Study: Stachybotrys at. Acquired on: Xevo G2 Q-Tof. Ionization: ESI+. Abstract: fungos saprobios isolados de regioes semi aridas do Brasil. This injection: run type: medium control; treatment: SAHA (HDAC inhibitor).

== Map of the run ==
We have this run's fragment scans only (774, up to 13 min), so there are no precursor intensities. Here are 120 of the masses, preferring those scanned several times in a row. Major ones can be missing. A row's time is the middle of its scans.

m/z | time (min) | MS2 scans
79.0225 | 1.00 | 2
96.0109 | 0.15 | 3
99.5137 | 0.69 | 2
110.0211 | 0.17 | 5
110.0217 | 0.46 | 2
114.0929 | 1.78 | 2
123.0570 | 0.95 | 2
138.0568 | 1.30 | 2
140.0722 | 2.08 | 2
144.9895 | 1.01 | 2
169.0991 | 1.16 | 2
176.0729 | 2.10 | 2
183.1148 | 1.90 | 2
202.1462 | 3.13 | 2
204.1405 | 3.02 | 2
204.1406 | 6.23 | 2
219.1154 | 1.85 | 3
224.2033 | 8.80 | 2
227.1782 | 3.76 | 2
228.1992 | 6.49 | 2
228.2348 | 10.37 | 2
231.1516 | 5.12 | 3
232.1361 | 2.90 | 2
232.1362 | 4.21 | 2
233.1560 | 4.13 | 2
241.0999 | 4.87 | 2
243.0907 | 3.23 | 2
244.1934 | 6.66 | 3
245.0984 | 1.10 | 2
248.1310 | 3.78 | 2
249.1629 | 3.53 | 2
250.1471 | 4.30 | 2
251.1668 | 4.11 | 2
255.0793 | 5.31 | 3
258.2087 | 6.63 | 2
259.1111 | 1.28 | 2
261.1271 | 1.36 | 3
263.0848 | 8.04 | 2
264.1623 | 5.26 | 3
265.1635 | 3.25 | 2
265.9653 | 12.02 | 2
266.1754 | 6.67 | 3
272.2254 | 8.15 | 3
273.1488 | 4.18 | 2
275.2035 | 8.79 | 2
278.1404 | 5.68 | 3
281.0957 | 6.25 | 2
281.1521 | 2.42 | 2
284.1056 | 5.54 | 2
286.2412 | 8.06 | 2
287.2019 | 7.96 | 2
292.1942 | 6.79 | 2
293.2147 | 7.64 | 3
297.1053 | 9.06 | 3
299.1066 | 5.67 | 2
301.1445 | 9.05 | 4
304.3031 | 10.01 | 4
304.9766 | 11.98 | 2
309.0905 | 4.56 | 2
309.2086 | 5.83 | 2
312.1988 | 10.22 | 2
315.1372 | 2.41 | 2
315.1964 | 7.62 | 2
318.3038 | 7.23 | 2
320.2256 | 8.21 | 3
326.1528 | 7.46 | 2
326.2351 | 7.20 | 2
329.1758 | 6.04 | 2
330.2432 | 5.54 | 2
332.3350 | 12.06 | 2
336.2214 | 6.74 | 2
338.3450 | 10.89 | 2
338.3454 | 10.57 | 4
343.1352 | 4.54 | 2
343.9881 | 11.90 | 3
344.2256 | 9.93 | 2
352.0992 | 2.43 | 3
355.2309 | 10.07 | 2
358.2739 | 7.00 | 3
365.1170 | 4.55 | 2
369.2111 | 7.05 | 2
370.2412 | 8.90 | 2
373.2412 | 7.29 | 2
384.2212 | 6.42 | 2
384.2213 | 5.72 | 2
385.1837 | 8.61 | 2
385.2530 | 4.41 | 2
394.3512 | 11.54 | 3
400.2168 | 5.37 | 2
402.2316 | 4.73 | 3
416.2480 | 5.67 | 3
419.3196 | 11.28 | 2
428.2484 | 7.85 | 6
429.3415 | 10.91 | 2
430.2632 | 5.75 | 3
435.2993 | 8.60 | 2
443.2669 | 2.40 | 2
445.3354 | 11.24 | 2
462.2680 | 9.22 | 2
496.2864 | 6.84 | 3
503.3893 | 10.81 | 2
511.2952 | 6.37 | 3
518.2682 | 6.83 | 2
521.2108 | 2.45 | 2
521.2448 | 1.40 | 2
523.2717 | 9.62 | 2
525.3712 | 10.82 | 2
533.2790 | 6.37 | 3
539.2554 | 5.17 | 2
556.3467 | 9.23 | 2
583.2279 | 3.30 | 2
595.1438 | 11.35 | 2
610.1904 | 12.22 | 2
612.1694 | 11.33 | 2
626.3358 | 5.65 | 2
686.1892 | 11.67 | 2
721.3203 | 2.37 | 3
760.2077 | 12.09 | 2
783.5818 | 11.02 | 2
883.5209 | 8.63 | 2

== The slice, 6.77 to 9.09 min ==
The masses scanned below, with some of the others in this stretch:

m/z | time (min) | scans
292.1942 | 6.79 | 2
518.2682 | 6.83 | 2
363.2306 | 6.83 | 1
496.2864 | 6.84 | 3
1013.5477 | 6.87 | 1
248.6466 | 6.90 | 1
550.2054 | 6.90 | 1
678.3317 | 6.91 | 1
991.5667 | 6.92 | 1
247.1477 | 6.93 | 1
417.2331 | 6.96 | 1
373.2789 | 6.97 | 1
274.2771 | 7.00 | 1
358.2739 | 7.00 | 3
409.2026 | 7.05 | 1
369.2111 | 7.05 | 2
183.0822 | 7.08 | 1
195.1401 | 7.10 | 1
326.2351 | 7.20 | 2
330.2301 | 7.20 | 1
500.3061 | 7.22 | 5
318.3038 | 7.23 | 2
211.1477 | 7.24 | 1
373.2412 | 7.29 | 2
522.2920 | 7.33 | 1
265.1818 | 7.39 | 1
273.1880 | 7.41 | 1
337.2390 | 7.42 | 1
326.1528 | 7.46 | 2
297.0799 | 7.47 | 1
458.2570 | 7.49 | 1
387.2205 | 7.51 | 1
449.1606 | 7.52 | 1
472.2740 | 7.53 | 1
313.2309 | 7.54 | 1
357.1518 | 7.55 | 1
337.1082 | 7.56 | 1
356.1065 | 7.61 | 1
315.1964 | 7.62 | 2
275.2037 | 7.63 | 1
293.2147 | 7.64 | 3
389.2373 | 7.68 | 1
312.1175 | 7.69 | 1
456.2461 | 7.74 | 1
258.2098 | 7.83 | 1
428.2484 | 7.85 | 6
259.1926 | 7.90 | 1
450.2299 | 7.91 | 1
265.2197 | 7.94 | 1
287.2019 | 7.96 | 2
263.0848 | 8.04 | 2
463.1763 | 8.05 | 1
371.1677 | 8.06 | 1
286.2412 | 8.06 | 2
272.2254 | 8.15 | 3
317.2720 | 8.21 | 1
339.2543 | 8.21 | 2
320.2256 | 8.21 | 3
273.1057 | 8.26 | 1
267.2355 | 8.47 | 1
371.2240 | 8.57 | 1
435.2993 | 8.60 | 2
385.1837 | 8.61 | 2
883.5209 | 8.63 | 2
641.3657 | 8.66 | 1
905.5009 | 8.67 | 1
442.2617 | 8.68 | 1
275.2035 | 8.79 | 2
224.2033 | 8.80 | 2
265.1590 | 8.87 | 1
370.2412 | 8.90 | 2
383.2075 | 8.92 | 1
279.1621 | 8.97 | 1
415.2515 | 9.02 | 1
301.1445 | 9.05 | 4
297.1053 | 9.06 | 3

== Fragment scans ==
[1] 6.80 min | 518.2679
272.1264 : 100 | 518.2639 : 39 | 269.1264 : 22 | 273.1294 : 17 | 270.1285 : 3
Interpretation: Tentatively [(8-anilino-8-oxooctanoyl)amino] 8-anilino-8-oxooctanoate, O=C(CCCCCCC(=O)Nc1ccccc1)NOC(=O)CCCCCCC(=O)Nc1ccccc1 or a related isomer (C28H37N3O5, [M+Na]+). This ion alone may not settle the call. Estimated probability 0.51.

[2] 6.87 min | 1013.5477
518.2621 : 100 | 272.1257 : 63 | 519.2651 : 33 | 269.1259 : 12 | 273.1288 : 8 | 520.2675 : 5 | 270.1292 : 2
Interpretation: Elutes with scan 1, and the two masses fit one molecule, C28H37N3O5, as [M+Na]+ there and [2M+Na]+ here. Tentatively [(8-anilino-8-oxooctanoyl)amino] 8-anilino-8-oxooctanoate, O=C(CCCCCCC(=O)Nc1ccccc1)NOC(=O)CCCCCCC(=O)Nc1ccccc1 or a related isomer (C28H37N3O5, [2M+Na]+). This ion alone may not settle the call. Estimated probability 0.51.
Peak assignments:
269.1259: C14H18N2NaO2+

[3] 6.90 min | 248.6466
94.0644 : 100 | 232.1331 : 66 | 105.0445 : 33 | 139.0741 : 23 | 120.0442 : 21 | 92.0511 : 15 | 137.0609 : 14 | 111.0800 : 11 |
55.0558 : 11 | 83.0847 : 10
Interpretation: Formula: undetermined. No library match.

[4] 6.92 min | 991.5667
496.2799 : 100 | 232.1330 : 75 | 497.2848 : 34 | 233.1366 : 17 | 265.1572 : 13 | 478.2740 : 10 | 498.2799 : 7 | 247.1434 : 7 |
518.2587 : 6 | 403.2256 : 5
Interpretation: Ion formula probably C56H75N6O10+. This ion alone may not settle the call. Estimated probability 0.64.
Peak assignments:
496.2799: C28H38N3O5+
265.1572: C19H21O+
247.1434: C14H19N2O2+
232.1330: C14H18NO2+

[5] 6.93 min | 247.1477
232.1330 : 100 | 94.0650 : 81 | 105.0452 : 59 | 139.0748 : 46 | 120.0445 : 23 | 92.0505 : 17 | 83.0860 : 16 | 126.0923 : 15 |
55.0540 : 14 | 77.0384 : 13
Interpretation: Ion formula probably C14H19N2O2+. Estimated probability 0.89. Likely class: Benzene and substituted derivatives.
Peak assignments:
139.0748: C8H11O2+
120.0445: C7H6NO+
105.0452: C6H5N2+
94.0650: C6H8N+
83.0860: C6H11+
77.0384: C6H5+
55.0540: C4H7+

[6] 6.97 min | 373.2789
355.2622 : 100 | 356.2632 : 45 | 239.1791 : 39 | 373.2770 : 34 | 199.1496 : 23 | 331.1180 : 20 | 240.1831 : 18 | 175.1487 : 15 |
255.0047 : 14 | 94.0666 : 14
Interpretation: Ion formula probably C24H37O3+. Some main peaks are unassigned, so the spectrum may be mixed.

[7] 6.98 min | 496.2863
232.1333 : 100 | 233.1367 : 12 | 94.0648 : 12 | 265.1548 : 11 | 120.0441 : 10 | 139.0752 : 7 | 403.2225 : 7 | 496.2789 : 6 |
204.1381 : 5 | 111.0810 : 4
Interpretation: Elutes with scan 1, and together they fit one molecule, C28H37N3O5, as [M+Na]+ there and [M+H]+ here. Tentatively [(8-anilino-8-oxooctanoyl)amino] 8-anilino-8-oxooctanoate, O=C(CCCCCCC(=O)Nc1ccccc1)NOC(=O)CCCCCCC(=O)Nc1ccccc1 or a related isomer (C28H37N3O5, [M+H]+). Estimated probability 0.52.
Possible structures for C28H37N3O5 [M+H]+ (probability):
[(8-anilino-8-oxooctanoyl)amino] 8-anilino-8-oxooctanoate, O=C(CCCCCCC(=O)Nc1ccccc1)NOC(=O)CCCCCCC(=O)Nc1ccccc1, p=0.21
O=C(CCCCCCC(=O)N(O)C(=O)CCCCCCC(=O)Nc1ccccc1)Nc1ccccc1, p=0.20
none of these, p=0.59
Peak assignments:
496.2789: C28H38N3O5+ precursor
403.2225: C22H31N2O5+ (loss of C6H7N)
265.1548: C14H21N2O3+
232.1333: C14H18NO2+
204.1381: C13H18NO+
139.0752: C8H11O2+
120.0441: C7H6NO+
94.0648: C6H8N+

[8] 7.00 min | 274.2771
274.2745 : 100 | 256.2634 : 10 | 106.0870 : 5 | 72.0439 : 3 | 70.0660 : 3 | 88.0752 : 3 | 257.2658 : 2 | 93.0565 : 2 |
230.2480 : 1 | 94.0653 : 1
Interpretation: Ion formula C16H36NO2+; adduct and structure open. Estimated probability 0.99.
Possible structures (probability):
Lauryldiethanolamine, CCCCCCCCCCCCN(CCO)CCO as [M+H]+, p=0.35
Palmitic acid, CCCCCCCCCCCCCCCC(=O)O as [M+NH4]+, p=0.11
none of these, p=0.54
Peak assignments:
274.2745: C16H36NO2+ precursor
256.2634: C16H34NO+ (loss of H2O)
230.2480: C14H32NO+ (loss of C2H4O)
106.0870: C4H12NO2+
88.0752: C4H10NO+
72.0439: C3H6NO+
70.0660: C4H8N+

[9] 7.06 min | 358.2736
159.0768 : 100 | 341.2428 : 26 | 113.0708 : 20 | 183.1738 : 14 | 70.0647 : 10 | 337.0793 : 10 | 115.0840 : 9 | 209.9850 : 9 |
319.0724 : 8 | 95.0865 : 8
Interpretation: Tentatively Citrulline-C12:0, CCCCCCCCCCCC(=O)NC(CCCNC(N)=O)C(=O)O or a related isomer (C18H35N3O4, [M+H]+). The candidate was generated in silico. Estimated probability 0.89.
Peak assignments:
341.2428: C18H33N2O4+ (loss of NH3)
183.1738: C12H23O+
159.0768: C6H11N2O3+
113.0708: C5H9N2O+
70.0647: C4H8N+

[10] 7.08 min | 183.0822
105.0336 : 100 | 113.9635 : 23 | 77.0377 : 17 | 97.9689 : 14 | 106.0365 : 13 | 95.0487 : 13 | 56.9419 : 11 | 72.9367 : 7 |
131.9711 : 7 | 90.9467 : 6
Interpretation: Best structure, with high confidence: Benzophenone, O=C(c1ccccc1)c1ccccc1 (C13H10O, [M+H]+). Estimated probability 0.92. Likely class: Benzene and substituted derivatives.
Possible structures for C13H10O [M+H]+ (probability):
Benzophenone, O=C(c1ccccc1)c1ccccc1, p=0.92
none of these, p=0.08
Peak assignments:
105.0336: C7H5O+ benzoyl
95.0487: C6H7O+ (loss of C7H4)
77.0377: C6H5+ phenyl

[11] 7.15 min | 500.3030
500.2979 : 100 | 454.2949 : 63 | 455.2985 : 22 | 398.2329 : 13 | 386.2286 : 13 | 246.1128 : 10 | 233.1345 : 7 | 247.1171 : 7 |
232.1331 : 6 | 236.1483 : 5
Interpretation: Ion formula probably C29H42NO6+. Estimated probability 0.59.
Possible structures for C29H41NO6 [M+H]+ (probability):
SMTP-5, CC(C)=CCCC(C)=CCCC1(C)Oc2c(c(O)cc3c2CN(C(CC(C)C)C(=O)O)C3=O)CC1O, p=0.15
SMTP-10L, CCC(C)C(C(=O)O)N1Cc2c(cc(O)c3c2OC(C)(CCC=C(C)CCC=C(C)C)C(O)C3)C1=O, p=0.10
none of these, p=0.75
Peak assignments:
500.2979: C29H42NO6+ precursor
454.2949: C28H40NO4+ (loss of CH2O2)
398.2329: C24H32NO4+
247.1171: C11H19O6+
246.1128: C14H16NO3+
236.1483: C10H22NO5+
232.1331: C14H18NO2+

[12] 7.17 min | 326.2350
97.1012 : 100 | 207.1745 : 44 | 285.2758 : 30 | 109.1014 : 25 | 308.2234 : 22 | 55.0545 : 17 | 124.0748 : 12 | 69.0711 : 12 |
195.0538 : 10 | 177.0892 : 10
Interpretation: Ion formula C18H32NO4+; adduct and structure open. Estimated probability 0.97.
Peak assignments:
308.2234: C18H30NO3+ (loss of H2O)
207.1745: C14H23O+
124.0748: C7H10NO+
109.1014: C8H13+
97.1012: C7H13+
55.0545: C4H7+

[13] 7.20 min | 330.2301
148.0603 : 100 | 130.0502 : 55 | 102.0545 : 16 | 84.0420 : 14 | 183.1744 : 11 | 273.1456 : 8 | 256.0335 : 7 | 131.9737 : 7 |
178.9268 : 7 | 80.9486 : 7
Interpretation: C17H32NO5+; most likely C17H31NO5 as [M+H]+. No structure assigned. Estimated probability 0.92.
Peak assignments:
183.1744: C12H23O+
148.0603: C5H10NO4+
130.0502: C5H8NO3+
102.0545: C4H8NO2+

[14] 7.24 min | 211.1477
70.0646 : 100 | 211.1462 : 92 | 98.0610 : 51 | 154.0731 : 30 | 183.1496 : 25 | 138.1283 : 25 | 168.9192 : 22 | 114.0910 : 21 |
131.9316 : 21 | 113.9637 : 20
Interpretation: Precursor loses CO to 183.1496. Formula: undetermined. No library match.

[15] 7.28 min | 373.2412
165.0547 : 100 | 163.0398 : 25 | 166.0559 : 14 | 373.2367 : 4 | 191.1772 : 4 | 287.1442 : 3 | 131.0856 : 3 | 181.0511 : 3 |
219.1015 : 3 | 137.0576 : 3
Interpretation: C23H33O4+; most likely C23H32O4 as [M+H]+. No structure assigned. Estimated probability 0.90.
Possible structures for C23H32O4 [M+H]+ (probability):
LL-Z1272.Episilon, CC(=CCc1c(O)cc(C)c(C=O)c1O)CCC1(C)C(C)CCC(=O)C1C, p=0.23
Cc1cc(O)c2c(c1C=O)OC1(C2)C(C)CCC2C(C)(C)C(O)CCC21C, p=0.17
CC1=C(Cc2c(O)cc(C)c(C=O)c2O)C2(C)CCC(O)C(C)(C)C2CC1, p=0.05
none of these, p=0.55
Peak assignments:
373.2367: C23H33O4+ precursor
165.0547: C9H9O3+
163.0398: C9H7O3+

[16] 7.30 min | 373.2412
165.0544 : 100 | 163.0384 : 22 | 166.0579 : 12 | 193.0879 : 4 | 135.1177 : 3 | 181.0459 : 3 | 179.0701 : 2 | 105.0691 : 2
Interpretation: C23H33O4+; most likely C23H32O4 as [M+H]+. No structure assigned. Estimated probability 0.91.
Possible structures for C23H32O4 [M+H]+ (probability):
LL-Z1272.Episilon, CC(=CCc1c(O)cc(C)c(C=O)c1O)CCC1(C)C(C)CCC(=O)C1C, p=0.23
Cc1cc(O)c2c(c1C=O)OC1(C2)C(C)CCC2C(C)(C)C(O)CCC21C, p=0.17
CC1=C(Cc2c(O)cc(C)c(C=O)c2O)C2(C)CCC(O)C(C)(C)C2CC1, p=0.05
none of these, p=0.55
Peak assignments:
165.0544: C9H9O3+
163.0384: C9H7O3+

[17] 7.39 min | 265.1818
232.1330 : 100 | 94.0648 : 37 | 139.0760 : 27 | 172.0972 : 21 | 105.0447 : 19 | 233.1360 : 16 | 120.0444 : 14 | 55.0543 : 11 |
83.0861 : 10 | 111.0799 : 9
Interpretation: Ion formula probably C16H25O3+. This spectrum alone may not be enough to confirm it. Some main peaks are unassigned, so the spectrum may be mixed.

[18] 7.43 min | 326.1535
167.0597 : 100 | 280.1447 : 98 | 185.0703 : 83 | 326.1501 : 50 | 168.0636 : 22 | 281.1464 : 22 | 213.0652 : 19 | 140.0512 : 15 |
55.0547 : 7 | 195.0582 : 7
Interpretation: C18H20N3O3+; most likely C18H19N3O3 as [M+H]+. No structure assigned. Estimated probability 0.96.
Possible structures for C18H19N3O3 [M+H]+ (probability):
CCC(C)C(NC(=O)c1cc2c(cn1)[nH]c1ccccc12)C(=O)O, p=0.12
CCC(C)C(NC(=O)c1nccc2c1[nH]c1ccccc12)C(=O)O (in silico), p=0.09
CC(C)CC(NC(=O)c1cc2c(cn1)[nH]c1ccccc12)C(=O)O, p=0.05
none of these, p=0.74
Peak assignments:
326.1501: C18H20N3O3+ precursor
280.1447: C17H18N3O+ (loss of CH2O2)
213.0652: C12H9N2O2+
185.0703: C11H9N2O+
167.0597: C11H7N2+
55.0547: C4H7+

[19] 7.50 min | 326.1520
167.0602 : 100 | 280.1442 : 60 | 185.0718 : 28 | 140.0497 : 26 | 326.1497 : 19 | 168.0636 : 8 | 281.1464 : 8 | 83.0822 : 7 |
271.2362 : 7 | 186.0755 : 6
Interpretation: C18H20N3O3+; most likely C18H19N3O3 as [M+H]+. No structure assigned. Estimated probability 0.95.
Possible structures for C18H19N3O3 [M+H]+ (probability):
CCC(C)C(NC(=O)c1cc2c(cn1)[nH]c1ccccc12)C(=O)O, p=0.12
CCC(C)C(NC(=O)c1nccc2c1[nH]c1ccccc12)C(=O)O (in silico), p=0.09
CC(C)CC(NC(=O)c1cc2c(cn1)[nH]c1ccccc12)C(=O)O, p=0.05
none of these, p=0.74
Peak assignments:
326.1497: C18H20N3O3+ precursor
280.1442: C17H18N3O+ (loss of CH2O2)
185.0718: C11H9N2O+
167.0602: C11H7N2+
140.0497: C10H6N+

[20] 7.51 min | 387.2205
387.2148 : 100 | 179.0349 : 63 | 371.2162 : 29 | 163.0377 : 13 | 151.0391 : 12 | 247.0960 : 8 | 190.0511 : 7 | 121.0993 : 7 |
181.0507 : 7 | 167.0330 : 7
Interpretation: Ion formula C23H31O5+; adduct and structure open. This scan alone may not settle the call.

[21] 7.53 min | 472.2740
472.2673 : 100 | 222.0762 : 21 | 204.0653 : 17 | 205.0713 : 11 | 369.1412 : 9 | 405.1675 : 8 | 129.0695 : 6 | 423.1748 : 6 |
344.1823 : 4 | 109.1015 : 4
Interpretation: Ion formula probably C27H38NO6+.

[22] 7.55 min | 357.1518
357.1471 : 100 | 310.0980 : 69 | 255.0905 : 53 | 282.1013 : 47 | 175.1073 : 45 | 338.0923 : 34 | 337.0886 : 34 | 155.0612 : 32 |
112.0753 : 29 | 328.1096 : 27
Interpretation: Formula: undetermined. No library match.

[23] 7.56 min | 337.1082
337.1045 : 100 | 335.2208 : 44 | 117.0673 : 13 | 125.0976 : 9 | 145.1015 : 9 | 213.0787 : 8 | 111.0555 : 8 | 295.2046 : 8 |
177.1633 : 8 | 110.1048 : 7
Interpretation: Ion formula probably C18H18NaO5+. This ion alone may not settle the call.

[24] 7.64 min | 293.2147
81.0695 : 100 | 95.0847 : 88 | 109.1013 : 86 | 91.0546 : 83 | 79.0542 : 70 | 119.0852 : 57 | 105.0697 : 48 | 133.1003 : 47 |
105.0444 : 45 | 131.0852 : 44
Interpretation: Ion formula C18H29O3+; adduct and structure open. Estimated probability 1.00.
Peak assignments:
133.1003: C10H13+
131.0852: C10H11+
119.0852: C9H11+
109.1013: C8H13+
105.0697: C8H9+
95.0847: C7H11+
91.0546: C7H7+
81.0695: C6H9+
79.0542: C6H7+

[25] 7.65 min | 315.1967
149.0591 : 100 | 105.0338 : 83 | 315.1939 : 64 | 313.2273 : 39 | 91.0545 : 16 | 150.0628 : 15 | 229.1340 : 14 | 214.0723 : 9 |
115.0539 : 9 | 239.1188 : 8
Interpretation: Ion formula C18H28NaO3+; adduct and structure open. This ion alone may not settle the call. Estimated probability 0.98.
Peak assignments:
315.1939: C18H28NaO3+ precursor
149.0591: C9H9O2+
115.0539: C9H7+
105.0338: C7H5O+
91.0545: C7H7+

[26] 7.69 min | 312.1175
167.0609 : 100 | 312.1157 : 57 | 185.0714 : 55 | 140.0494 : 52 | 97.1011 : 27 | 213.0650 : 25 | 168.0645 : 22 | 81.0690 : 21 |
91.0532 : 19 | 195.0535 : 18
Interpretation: By mass alone: 97.1011 C7H13+. Formula: undetermined. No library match.

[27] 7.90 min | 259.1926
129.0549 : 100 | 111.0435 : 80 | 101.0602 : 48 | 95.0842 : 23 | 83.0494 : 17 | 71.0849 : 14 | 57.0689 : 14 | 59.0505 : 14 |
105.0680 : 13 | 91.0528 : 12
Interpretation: C14H27O4+; most likely C14H26O4 as [M+H]+. No structure assigned. Estimated probability 0.90.
Possible structures for C14H26O4 [M+H]+ (probability):
Diisobutyl adipate, CC(C)COC(=O)CCCCC(=O)OCC(C)C, p=0.25
dibutyladipate, CCCCOC(=O)CCCCC(=O)OCCCC, p=0.17
Mono(2-ethylhexyl) adipate, CCCCC(CC)COC(=O)CCCCC(=O)O, p=0.09
1-O-butyl 6-O-(2-methylpropyl) hexanedioate, CCCCOC(=O)CCCCC(=O)OCC(C)C, p=0.03
none of these, p=0.46
Peak assignments:
129.0549: C6H9O3+
111.0435: C6H7O2+
101.0602: C5H9O2+
95.0842: C7H11+
83.0494: C5H7O+
71.0849: C5H11+
57.0689: C4H9+

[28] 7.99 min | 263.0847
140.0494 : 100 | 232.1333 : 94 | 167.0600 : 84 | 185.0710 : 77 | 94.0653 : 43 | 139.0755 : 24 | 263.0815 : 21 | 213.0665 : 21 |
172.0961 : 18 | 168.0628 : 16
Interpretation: Ion formula probably C16H11N2O2+. This scan alone may not settle the call.

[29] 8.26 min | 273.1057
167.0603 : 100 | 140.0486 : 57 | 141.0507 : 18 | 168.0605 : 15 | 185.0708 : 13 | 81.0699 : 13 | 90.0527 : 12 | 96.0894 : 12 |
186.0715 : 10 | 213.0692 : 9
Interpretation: By mass alone: 81.0699 C6H9+. Formula: undetermined. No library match.

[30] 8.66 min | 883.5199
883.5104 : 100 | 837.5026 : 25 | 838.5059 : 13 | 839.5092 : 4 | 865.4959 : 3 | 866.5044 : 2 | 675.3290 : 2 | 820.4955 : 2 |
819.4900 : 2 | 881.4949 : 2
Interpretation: Precursor loses H2O to 865.4959, CH2O2 to 837.5026. Formula: undetermined. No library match.

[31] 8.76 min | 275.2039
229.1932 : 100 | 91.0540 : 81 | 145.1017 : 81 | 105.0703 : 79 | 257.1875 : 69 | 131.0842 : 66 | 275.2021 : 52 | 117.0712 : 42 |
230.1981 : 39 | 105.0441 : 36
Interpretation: Ion formula C18H27O2+; adduct and structure open. Estimated probability 1.00.
Peak assignments:
275.2021: C18H27O2+ precursor
229.1932: C17H25+ (loss of CH2O2)
145.1017: C11H13+
131.0842: C10H11+
105.0703: C8H9+
91.0540: C7H7+

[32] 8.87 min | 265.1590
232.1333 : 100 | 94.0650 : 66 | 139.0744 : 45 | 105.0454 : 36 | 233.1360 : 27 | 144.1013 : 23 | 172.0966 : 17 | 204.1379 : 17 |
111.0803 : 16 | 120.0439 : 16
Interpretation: Ion formula C14H21N2O3+; adduct and structure open. Estimated probability 1.00. Likely class: Benzene and substituted derivatives.
Peak assignments:
204.1379: C13H18NO+ (loss of CH3NO2)
172.0966: C8H14NO3+ (loss of C6H7N)
144.1013: C7H14NO2+
139.0744: C8H11O2+
120.0439: C7H6NO+
111.0803: C7H11O+
105.0454: C6H5N2+
94.0650: C6H8N+

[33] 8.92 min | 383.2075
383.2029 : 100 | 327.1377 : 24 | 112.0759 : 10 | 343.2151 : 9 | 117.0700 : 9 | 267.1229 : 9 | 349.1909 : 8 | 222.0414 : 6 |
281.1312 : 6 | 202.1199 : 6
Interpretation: Ion formula C18H32NaO7+; adduct and structure open. This ion alone may not settle the call.

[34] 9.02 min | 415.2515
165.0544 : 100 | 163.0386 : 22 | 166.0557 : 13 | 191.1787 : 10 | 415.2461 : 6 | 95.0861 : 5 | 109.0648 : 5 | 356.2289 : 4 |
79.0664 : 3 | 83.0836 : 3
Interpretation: Ion formula probably C25H35O5+. This scan alone may not settle the call. Estimated probability 0.82.
Possible structures for C25H34O5 [M+H]+ (probability):
CC(=O)OCc1cc(O)c(CC=C(C)CCC=C(C)CCC=C(C)C)c(O)c1C=O (in silico), p=0.09
CC(=O)OCc1cc(O)c2c(c1C=O)OC1(C2)C(C)CCC2C(C)(C)CCCC21C (in silico), p=0.03
none of these, p=0.88
Peak assignments:
415.2461: C25H35O5+ precursor
191.1787: C14H23+
165.0544: C9H9O3+
163.0386: C9H7O3+
109.0648: C7H9O+
95.0861: C7H11+

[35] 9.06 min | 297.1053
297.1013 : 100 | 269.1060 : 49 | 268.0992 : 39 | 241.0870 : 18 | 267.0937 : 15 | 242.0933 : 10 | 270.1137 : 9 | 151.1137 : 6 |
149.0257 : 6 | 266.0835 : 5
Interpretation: Ion formula probably C20H13N2O+. Estimated probability 0.59.
Peak assignments:
297.1013: C20H13N2O+ precursor
269.1060: C19H13N2+ (loss of CO)
268.0992: C19H12N2+•
266.0835: C19H10N2+•
241.0870: C18H11N+•

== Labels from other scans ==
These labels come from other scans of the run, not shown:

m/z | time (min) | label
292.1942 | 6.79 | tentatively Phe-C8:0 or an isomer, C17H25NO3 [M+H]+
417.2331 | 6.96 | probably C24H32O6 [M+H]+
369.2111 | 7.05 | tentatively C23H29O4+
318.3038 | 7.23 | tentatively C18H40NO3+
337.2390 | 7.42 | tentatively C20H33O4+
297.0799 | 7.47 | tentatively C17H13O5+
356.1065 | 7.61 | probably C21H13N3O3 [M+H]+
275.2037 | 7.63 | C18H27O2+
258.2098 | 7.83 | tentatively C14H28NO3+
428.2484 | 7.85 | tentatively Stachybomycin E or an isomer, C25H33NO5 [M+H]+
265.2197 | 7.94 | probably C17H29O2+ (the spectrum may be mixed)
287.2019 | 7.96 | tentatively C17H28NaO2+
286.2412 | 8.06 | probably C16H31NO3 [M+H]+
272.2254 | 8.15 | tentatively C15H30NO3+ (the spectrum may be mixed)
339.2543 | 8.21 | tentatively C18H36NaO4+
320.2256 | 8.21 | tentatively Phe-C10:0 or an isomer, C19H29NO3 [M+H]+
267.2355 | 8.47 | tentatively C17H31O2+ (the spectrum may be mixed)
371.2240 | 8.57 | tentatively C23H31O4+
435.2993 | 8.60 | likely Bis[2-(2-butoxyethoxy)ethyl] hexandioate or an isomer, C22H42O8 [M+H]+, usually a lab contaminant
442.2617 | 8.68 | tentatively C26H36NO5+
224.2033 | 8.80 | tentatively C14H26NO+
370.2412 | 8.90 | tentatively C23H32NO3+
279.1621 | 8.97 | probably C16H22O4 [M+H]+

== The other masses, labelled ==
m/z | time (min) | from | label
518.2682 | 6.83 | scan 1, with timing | probably [M+Na]+ of the molecule that gives 496.2864 (C28H37N3O5)
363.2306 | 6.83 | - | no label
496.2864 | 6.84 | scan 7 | tentatively [(8-anilino-8-oxooctanoyl)amino] 8-anilino-8-oxooctanoate or an isomer, C28H37N3O5 [M+H]+
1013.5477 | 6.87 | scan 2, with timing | probably [2M+Na]+ of the molecule that gives 496.2864 (C28H37N3O5)
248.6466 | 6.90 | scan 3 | no label
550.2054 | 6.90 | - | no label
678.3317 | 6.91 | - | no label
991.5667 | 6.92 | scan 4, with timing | probably [2M+H]+ of the molecule that gives 496.2864 (C28H37N3O5)
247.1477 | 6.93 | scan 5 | tentatively C14H19N2O2+
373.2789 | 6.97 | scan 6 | tentatively C24H37O3+ (the spectrum may be mixed)
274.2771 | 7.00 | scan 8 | C16H36NO2+
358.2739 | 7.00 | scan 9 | tentatively Citrulline-C12:0 or an isomer, C18H35N3O4 [M+H]+
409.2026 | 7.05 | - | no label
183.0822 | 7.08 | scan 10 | Benzophenone, C13H10O [M+H]+, usually a lab contaminant
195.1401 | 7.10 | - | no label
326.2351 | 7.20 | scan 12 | C18H32NO4+
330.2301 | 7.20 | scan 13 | probably C17H31NO5 [M+H]+
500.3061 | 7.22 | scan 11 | tentatively C29H42NO6+
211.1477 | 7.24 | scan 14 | no label
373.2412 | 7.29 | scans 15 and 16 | probably C23H32O4 [M+H]+
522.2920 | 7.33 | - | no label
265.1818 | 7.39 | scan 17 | tentatively C16H25O3+ (the spectrum may be mixed)
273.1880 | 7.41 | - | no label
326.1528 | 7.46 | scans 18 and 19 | probably C18H19N3O3 [M+H]+
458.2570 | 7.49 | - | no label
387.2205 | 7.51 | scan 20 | probably C23H31O5+
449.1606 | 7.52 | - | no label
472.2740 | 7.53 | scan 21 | tentatively C27H38NO6+
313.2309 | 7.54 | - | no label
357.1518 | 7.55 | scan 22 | no label
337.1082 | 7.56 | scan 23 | tentatively C18H18NaO5+
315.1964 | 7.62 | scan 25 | probably C18H28NaO3+
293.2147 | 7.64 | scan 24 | C18H29O3+
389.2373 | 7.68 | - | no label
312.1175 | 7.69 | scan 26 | no label
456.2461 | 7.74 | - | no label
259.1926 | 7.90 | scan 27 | probably C14H26O4 [M+H]+
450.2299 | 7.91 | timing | probably [M+Na]+ of the molecule that gives 428.2484 (tentatively Stachybomycin E or an isomer)
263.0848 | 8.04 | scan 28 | tentatively C16H11N2O2+
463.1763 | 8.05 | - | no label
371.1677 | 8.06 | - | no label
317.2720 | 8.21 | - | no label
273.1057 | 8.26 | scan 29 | no label
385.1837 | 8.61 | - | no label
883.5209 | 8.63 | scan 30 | no label
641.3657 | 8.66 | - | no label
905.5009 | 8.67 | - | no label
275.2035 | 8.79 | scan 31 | C18H27O2+
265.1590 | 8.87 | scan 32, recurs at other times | C14H21N2O3+ (perhaps background, or a peak's tail)
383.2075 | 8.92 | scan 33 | probably C18H32NaO7+
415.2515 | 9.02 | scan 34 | tentatively C25H35O5+
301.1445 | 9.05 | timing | probably [M+Na]+ of the molecule that gives 279.1621 (C16H22O4)
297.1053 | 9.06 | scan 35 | tentatively C20H13N2O+

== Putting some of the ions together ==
- At 6.84 min, 4 masses probably come from one molecule, tentatively [(8-anilino-8-oxooctanoyl)amino] 8-anilino-8-oxooctanoate or an isomer (C28H37N3O5): 496.2864 [M+H]+, 518.2682 [M+Na]+, 991.5667 [2M+H]+ and 1013.5477 [2M+Na]+.
- At 7.85 min, 2 masses probably come from one molecule, tentatively Stachybomycin E or an isomer (C25H33NO5): 428.2484 [M+H]+ and 450.2299 [M+Na]+.
- At 8.97 min, 2 masses probably come from one molecule, C16H22O4: 279.1621 [M+H]+ and 301.1445 [M+Na]+.